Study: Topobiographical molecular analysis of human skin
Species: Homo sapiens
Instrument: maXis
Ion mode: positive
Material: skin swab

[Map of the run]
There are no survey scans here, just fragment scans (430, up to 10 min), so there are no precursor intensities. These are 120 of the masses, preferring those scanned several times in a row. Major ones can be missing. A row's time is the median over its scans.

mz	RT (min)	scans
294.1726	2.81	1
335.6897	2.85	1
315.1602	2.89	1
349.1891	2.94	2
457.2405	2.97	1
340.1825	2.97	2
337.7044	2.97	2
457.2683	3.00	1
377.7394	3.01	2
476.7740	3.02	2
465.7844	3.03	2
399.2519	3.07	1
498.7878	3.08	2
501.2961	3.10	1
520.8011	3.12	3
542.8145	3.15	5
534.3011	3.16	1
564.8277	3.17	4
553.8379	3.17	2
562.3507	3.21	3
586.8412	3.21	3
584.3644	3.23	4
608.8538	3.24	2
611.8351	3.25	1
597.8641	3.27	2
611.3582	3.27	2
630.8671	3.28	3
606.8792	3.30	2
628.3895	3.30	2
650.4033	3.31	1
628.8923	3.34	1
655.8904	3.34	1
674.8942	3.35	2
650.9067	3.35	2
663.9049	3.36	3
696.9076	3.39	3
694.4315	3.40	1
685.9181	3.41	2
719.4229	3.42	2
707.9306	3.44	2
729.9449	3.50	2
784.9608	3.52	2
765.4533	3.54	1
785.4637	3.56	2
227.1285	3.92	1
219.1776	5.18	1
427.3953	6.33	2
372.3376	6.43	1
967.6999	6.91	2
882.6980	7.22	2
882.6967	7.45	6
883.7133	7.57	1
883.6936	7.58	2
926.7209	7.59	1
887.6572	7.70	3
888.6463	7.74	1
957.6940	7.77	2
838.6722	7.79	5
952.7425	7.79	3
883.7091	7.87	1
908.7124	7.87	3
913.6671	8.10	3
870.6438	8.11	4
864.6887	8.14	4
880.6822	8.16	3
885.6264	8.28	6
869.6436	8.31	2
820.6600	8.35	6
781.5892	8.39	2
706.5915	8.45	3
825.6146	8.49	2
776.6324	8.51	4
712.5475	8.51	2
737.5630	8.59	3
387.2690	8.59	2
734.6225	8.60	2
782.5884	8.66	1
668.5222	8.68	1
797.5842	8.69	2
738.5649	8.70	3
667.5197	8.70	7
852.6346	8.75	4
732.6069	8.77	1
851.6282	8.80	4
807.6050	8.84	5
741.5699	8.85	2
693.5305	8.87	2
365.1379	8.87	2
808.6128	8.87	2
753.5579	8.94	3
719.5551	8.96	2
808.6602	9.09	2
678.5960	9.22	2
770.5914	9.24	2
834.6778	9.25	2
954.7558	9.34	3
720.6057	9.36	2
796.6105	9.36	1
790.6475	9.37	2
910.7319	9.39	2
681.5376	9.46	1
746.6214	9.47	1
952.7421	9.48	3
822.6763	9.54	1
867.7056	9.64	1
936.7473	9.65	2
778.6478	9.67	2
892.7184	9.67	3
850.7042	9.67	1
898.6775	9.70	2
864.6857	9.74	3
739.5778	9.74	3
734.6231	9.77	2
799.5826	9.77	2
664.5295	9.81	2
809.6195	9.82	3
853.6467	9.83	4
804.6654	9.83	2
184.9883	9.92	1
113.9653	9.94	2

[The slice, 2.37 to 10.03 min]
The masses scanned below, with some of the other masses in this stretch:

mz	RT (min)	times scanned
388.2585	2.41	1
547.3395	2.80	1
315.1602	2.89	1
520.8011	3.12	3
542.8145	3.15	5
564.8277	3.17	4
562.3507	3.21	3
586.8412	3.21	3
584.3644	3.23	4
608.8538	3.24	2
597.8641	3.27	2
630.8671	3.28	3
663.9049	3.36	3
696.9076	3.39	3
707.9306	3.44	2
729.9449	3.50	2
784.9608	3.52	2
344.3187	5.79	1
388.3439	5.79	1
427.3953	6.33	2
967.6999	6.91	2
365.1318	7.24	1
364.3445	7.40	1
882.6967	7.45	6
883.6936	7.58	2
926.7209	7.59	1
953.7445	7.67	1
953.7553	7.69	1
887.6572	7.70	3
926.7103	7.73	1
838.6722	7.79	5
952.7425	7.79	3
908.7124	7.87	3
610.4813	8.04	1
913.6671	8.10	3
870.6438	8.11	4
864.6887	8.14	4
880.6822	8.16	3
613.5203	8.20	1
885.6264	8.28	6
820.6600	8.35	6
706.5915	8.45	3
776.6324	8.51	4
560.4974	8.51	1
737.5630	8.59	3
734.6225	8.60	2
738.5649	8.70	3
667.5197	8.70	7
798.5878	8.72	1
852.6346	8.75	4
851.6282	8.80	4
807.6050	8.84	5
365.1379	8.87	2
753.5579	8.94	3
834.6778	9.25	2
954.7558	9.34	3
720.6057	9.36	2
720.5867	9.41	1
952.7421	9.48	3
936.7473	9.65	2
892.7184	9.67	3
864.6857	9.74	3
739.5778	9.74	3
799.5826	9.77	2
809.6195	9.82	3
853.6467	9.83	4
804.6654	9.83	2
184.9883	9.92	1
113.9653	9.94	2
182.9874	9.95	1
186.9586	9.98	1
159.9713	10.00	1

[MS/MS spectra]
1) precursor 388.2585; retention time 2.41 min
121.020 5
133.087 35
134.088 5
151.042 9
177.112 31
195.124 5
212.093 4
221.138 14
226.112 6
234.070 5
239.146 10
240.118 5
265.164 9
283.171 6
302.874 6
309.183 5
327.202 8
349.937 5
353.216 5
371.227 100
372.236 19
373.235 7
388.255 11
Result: Likely Octaethylene glycol, OCCOCCOCCOCCOCCOCCOCCOCCO (C16H34O9, [M+NH4]+).
Annotated peaks: 388.255 C16H38NO9+ (precursor); 371.227 C16H35O9+ loss of NH3; 353.216 C16H33O8+ loss of H2O + NH3; 327.202 C14H31O8+ (*OCCOCCOCCOCCOCCOCCOCCO); 283.171 C12H27O7+ (*OCCOCCOCCOCCOCCOCCO); 239.146 C10H23O6+ (*OCCOCCOCCOCCOCCO); 177.112 C8H17O4+ (*CCOCCOCCOCCO); 133.087 C6H13O3+ (*CCOCCOCCO)
Ranked candidates for C16H34O9 [M+NH4]+: 0.86 Octaethylene glycol, OCCOCCOCCOCCOCCOCCOCCOCCO; 0.14 none of these

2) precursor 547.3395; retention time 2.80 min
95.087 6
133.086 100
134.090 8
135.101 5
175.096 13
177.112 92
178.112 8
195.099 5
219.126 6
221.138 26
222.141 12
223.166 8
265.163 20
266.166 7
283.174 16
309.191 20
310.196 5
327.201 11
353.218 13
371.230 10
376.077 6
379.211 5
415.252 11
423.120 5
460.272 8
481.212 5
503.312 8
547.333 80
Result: Tentatively dodecaethylene glycol, OCCOCCOCCOCCOCCOCCOCCOCCOCCOCCOCCOCCO (C24H50O13, [M+H]+).
Annotated peaks: 547.333 C24H51O13+ (precursor); 415.252 C18H39O10+; 353.218 C16H33O8+; 327.201 C14H31O8+; 309.191 C14H29O7+; 283.174 C12H27O7+; 265.163 C12H25O6+; 223.166 C14H23O2+; 221.138 C10H21O5+; 195.099 C11H15O3+; 177.112 C8H17O4+; 175.096 C8H15O4+; 135.101 C6H15O3+; 133.086 C6H13O3+
Ranked candidates for C24H50O13 [M+H]+: 0.67 dodecaethylene glycol, OCCOCCOCCOCCOCCOCCOCCOCCOCCOCCOCCOCCO; 0.33 none of these

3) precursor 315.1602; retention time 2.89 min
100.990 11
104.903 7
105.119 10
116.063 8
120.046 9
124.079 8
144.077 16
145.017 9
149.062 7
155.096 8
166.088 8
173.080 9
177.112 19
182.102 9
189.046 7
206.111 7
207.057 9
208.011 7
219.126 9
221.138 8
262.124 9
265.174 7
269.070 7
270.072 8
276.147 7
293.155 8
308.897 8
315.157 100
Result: Ion formula probably C19H23O4+. A better scan would help confirm this.

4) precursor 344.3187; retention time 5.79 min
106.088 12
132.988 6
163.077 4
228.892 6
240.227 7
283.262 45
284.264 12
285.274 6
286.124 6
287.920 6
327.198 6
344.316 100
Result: Ion formula probably C20H42NO3+. A better scan would help confirm this.

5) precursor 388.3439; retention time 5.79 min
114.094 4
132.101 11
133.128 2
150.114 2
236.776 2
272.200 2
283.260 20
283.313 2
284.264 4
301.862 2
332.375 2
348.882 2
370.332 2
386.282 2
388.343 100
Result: Tentatively 2-[bis(2-hydroxyethyl)amino]ethyl hexadecanoate, CCCCCCCCCCCCCCCC(=O)OCCN(CCO)CCO or a related isomer (C22H45NO4, [M+H]+).
Annotated peaks: 388.343 C22H46NO4+ (precursor); 370.332 C22H44NO3+ loss of H2O; 283.260 C18H35O2+; 132.101 C6H14NO2+

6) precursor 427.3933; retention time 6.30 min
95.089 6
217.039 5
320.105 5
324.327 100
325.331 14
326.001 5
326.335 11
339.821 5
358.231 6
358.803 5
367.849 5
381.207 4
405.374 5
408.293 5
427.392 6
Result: Ion formula probably C25H51N2O3+. A better scan would help confirm this.
Annotated peaks: 324.327 C21H42NO+
Ranked candidates for C25H50N2O3 [M+H]+: 0.42 carboxymethyl-dimethyl-[3-(octadecanoylamino)propyl]azanium, CCCCCCCCCCCCCCCCCC(=O)NCCC[N+](C)(C)CC(=O)[O-]; 0.03 CC(C)CCCCCCCCCCCCCCC(=O)NCCC[N+](C)(C)CC(=O)[O-]; 0.55 none of these

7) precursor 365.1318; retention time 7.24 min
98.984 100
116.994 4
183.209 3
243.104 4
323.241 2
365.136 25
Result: Tentatively Di(propylene glycol) dibenzoate, CC(COCC(C)OC(=O)c1ccccc1)OC(=O)c1ccccc1 (C20H22O5, [M+Na]+). Another ion of the same compound would help confirm this.

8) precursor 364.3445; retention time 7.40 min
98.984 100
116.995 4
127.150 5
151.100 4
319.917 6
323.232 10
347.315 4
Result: Ion formula probably C20H46NO4+. A better scan would help confirm this. Much of the strong signal is not assigned to this ion.

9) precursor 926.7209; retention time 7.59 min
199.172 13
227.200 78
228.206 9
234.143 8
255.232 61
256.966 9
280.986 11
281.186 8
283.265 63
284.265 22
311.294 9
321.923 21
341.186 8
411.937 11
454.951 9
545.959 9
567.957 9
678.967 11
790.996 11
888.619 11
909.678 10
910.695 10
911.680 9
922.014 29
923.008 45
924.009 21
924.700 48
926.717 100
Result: Ion formula probably C58H97NNaO6+. Another ion of the same compound would help confirm this.

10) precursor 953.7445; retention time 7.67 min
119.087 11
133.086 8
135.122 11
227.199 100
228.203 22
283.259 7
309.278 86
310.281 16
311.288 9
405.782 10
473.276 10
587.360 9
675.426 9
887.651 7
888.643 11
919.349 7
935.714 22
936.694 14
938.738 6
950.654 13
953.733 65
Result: Tentatively CCCCCCCCCCCCCCCC(=O)OCCOCCOCCOCCOCCO or a related isomer (C26H52O7, [2M+H]+). Class: Fatty Acyls. Another ion of the same compound would help confirm this.
Annotated peaks: 587.360 C27H55O13+; 309.278 C20H37O2+; 283.259 C18H35O2+; 227.199 C14H27O2+; 119.087 C9H11+

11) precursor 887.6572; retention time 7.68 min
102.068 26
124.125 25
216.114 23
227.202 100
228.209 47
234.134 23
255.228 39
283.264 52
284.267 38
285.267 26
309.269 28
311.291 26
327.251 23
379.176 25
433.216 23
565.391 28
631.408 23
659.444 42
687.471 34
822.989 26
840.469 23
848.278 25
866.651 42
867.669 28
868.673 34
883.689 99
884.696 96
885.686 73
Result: Ion formula probably C46H95O15+. A better scan would help confirm this.

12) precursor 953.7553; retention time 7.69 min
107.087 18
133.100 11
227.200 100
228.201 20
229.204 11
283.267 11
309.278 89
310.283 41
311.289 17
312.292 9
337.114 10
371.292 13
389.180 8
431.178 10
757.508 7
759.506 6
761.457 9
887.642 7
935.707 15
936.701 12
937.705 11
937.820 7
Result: Ion formula probably C52H105O14+. Another ion of the same compound would help confirm this.
Annotated peaks: 937.705 C51H101O14+ loss of CH4; 389.180 C18H29O9+; 371.292 C25H39O2+; 337.114 C13H21O10+; 309.278 C20H37O2+; 227.200 C14H27O2+; 133.100 C10H13+

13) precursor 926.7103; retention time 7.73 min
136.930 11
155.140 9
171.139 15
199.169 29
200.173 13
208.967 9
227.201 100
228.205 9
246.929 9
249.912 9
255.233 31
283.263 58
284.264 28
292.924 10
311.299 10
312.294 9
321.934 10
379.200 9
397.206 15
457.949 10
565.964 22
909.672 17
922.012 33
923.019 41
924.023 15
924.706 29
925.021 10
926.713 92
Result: Ion formula probably C58H97NNaO6+. Another ion of the same compound would help confirm this.

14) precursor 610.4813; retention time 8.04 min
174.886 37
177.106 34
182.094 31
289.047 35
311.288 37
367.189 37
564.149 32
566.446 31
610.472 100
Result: Ion formula probably C32H68NO9+. A better scan would help confirm this.

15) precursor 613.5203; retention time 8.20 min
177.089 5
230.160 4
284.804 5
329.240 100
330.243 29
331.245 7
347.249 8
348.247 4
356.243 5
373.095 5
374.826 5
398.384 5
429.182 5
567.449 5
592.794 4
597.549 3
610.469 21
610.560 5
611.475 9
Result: Ion formula probably C40H69O4+. Much of the strong signal is not assigned to this ion.

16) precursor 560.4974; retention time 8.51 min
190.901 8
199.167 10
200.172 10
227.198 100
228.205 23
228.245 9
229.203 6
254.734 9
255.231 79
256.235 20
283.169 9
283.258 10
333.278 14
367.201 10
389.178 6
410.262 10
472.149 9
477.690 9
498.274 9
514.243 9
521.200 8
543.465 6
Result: Tentatively the lipid Cer 34:1;O2 (C34H67NO3, [M+Na]+). Another ion of the same compound would help confirm this.
Annotated peaks: 543.465 C34H64NaO3+ loss of NH3; 333.278 C20H38NaO2+; 283.258 C18H35O2+; 255.231 C16H31O2+; 227.198 C14H27O2+; 199.167 C12H23O2+

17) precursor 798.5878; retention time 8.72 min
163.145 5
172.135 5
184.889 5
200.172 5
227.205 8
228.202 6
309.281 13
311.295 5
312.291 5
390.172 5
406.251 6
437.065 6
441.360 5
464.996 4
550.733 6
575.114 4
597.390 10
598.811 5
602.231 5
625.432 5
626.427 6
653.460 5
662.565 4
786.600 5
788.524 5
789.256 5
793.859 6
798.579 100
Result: Ion formula probably C48H80NO8+. Another ion of the same compound would help confirm this.

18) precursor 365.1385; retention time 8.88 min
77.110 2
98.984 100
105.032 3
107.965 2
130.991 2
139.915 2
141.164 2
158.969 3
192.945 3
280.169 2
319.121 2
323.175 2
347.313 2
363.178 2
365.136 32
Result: C20H22NaO5+; most likely C20H22O5 as [M+Na]+. No structure assigned. Another ion of the same compound would help confirm this.

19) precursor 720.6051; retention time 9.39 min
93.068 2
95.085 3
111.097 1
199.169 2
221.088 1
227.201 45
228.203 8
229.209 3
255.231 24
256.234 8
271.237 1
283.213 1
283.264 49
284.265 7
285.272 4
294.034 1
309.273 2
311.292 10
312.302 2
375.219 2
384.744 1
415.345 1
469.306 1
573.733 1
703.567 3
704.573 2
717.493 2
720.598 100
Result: [M+NH4]+ of C40H78O9; probably CCCCCCCCCCCCCCCC(=O)OCCOCCOCCOCCOCCOCCOC(=O)CCCCCCCCCCC or a near isomer.
Annotated peaks: 720.598 C40H82NO9+ (precursor); 703.567 C40H79O9+ loss of NH3; 311.292 C20H39O2+; 283.264 C18H35O2+; 255.231 C16H31O2+; 227.201 C14H27O2+; 95.085 C7H11+

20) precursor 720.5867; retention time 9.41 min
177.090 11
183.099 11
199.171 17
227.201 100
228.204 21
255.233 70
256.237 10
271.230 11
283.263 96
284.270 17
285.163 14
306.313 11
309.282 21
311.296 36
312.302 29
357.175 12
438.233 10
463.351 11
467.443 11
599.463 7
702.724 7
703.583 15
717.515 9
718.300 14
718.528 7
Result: [M+NH4]+ of C40H78O9; probably CCCCCCCCCCCCCCCC(=O)OCCOCCOCCOCCOCCOCCOC(=O)CCCCCCCCCCC or a near isomer.
Annotated peaks: 467.443 C30H59O3+; 311.296 C20H39O2+; 306.313 C21H40N+; 283.263 C18H35O2+; 255.233 C16H31O2+; 227.201 C14H27O2+; 183.099 C10H15O3+; 177.090 C11H13O2+

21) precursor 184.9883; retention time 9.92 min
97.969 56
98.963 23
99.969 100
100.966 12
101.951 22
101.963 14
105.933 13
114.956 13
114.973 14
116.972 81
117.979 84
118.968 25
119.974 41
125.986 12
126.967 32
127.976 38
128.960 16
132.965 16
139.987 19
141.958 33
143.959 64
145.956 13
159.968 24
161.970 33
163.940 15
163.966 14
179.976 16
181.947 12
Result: Reads as inorganic or metal-containing ion. A better scan would help confirm this.

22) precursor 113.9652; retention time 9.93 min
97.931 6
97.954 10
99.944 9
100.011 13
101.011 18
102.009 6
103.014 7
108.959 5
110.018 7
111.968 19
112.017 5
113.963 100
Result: Reads as inorganic or metal-containing ion. A better scan would help confirm this.

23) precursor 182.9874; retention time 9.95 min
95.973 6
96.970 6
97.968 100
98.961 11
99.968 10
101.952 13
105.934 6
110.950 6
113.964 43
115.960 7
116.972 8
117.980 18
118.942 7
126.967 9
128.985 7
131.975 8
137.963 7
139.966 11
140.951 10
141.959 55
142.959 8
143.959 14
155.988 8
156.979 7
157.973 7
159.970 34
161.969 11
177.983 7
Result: Reads as inorganic or metal-containing ion.

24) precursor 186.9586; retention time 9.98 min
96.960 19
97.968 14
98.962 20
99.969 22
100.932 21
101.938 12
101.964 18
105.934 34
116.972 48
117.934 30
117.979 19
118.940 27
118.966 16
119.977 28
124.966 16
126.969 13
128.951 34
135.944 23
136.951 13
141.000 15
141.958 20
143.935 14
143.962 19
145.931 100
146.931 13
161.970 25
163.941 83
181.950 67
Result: Reads as inorganic or metal-containing ion.

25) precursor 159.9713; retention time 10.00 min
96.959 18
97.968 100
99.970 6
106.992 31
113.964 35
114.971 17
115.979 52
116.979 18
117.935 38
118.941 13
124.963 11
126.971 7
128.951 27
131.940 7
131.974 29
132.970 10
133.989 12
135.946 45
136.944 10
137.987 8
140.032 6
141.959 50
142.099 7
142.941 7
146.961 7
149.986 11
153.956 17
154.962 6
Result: Reads as inorganic or metal-containing ion.

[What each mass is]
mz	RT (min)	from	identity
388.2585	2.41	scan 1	likely Octaethylene glycol, C16H34O9 [M+NH4]+, usually a lab contaminant
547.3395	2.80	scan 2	tentatively dodecaethylene glycol, C24H50O13 [M+H]+, usually a lab contaminant
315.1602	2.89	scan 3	tentatively C19H23O4+
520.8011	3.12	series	probably a PEG-type polymer or detergent, one of a series 44.026 Da apart in neutral mass
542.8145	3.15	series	probably a PEG-type polymer or detergent, one of a series 44.026 Da apart in neutral mass
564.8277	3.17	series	probably a PEG-type polymer or detergent, one of a series 44.026 Da apart in neutral mass
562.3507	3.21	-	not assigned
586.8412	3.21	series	probably a PEG-type polymer or detergent, one of a series 44.026 Da apart in neutral mass
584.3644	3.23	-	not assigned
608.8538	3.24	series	probably a PEG-type polymer or detergent, one of a series 44.026 Da apart in neutral mass
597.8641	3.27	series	probably a PEG-type polymer or detergent, one of a series 44.026 Da apart in neutral mass
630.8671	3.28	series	probably a PEG-type polymer or detergent, one of a series 44.026 Da apart in neutral mass
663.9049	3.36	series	probably a PEG-type polymer or detergent, one of a series 44.026 Da apart in neutral mass
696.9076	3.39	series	probably a PEG-type polymer or detergent, one of a series 44.026 Da apart in neutral mass
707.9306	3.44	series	probably a PEG-type polymer or detergent, one of a series 44.026 Da apart in neutral mass
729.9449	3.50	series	probably a PEG-type polymer or detergent, one of a series 44.026 Da apart in neutral mass
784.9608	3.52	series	probably a PEG-type polymer or detergent, one of a series 44.026 Da apart in neutral mass
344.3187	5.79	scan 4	tentatively C20H42NO3+
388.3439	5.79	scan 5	tentatively 2-[bis(2-hydroxyethyl)amino]ethyl hexadecanoate or an isomer, C22H45NO4 [M+H]+, usually a lab contaminant
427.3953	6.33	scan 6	tentatively C25H51N2O3+
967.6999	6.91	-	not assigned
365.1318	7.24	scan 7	tentatively Di(propylene glycol) dibenzoate, C20H22O5 [M+Na]+, usually a lab contaminant
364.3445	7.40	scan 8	tentatively C20H46NO4+ (the spectrum may be mixed)
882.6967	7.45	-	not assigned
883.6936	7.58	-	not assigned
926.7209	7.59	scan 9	tentatively C58H97NNaO6+
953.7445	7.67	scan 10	tentatively CCCCCCCCCCCCCCCC(=O)OCCOCCOCCOCCOCCO or an isomer, C26H52O7 [2M+H]+, usually a lab contaminant
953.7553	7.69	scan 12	tentatively C52H105O14+
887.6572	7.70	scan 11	tentatively C46H95O15+
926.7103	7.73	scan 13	tentatively C58H97NNaO6+
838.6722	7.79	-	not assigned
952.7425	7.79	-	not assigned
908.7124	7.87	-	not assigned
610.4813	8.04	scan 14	tentatively C32H68NO9+
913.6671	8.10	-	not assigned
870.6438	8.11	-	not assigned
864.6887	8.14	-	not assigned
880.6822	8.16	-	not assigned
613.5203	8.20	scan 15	tentatively C40H69O4+ (the spectrum may be mixed)
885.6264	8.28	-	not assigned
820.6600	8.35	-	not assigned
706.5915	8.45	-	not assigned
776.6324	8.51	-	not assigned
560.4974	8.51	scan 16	tentatively Cer 34:1;O2, C34H67NO3 [M+Na]+
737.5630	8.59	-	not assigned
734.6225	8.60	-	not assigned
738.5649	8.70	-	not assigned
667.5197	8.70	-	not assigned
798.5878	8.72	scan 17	tentatively C48H80NO8+
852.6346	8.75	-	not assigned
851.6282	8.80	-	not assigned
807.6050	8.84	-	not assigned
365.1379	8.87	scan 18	probably C20H22O5 [M+Na]+
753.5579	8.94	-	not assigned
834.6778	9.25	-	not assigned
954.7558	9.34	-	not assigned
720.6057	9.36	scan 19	likely CCCCCCCCCCCCCCCC(=O)OCCOCCOCCOCCOCCOCCOC(=O)CCCCCCCCCCC or an isomer, C40H78O9 [M+NH4]+, usually a lab contaminant
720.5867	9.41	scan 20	likely CCCCCCCCCCCCCCCC(=O)OCCOCCOCCOCCOCCOCCOC(=O)CCCCCCCCCCC or an isomer, C40H78O9 [M+NH4]+, usually a lab contaminant
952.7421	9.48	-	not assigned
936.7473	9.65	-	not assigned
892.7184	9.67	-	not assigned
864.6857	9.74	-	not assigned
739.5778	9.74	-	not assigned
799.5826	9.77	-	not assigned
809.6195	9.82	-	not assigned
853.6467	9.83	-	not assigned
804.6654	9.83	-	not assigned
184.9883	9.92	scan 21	probably an inorganic or metal-containing ion
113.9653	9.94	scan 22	probably an inorganic or metal-containing ion
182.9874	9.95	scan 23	probably an inorganic or metal-containing ion
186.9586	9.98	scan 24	probably an inorganic or metal-containing ion
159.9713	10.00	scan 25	probably an inorganic or metal-containing ion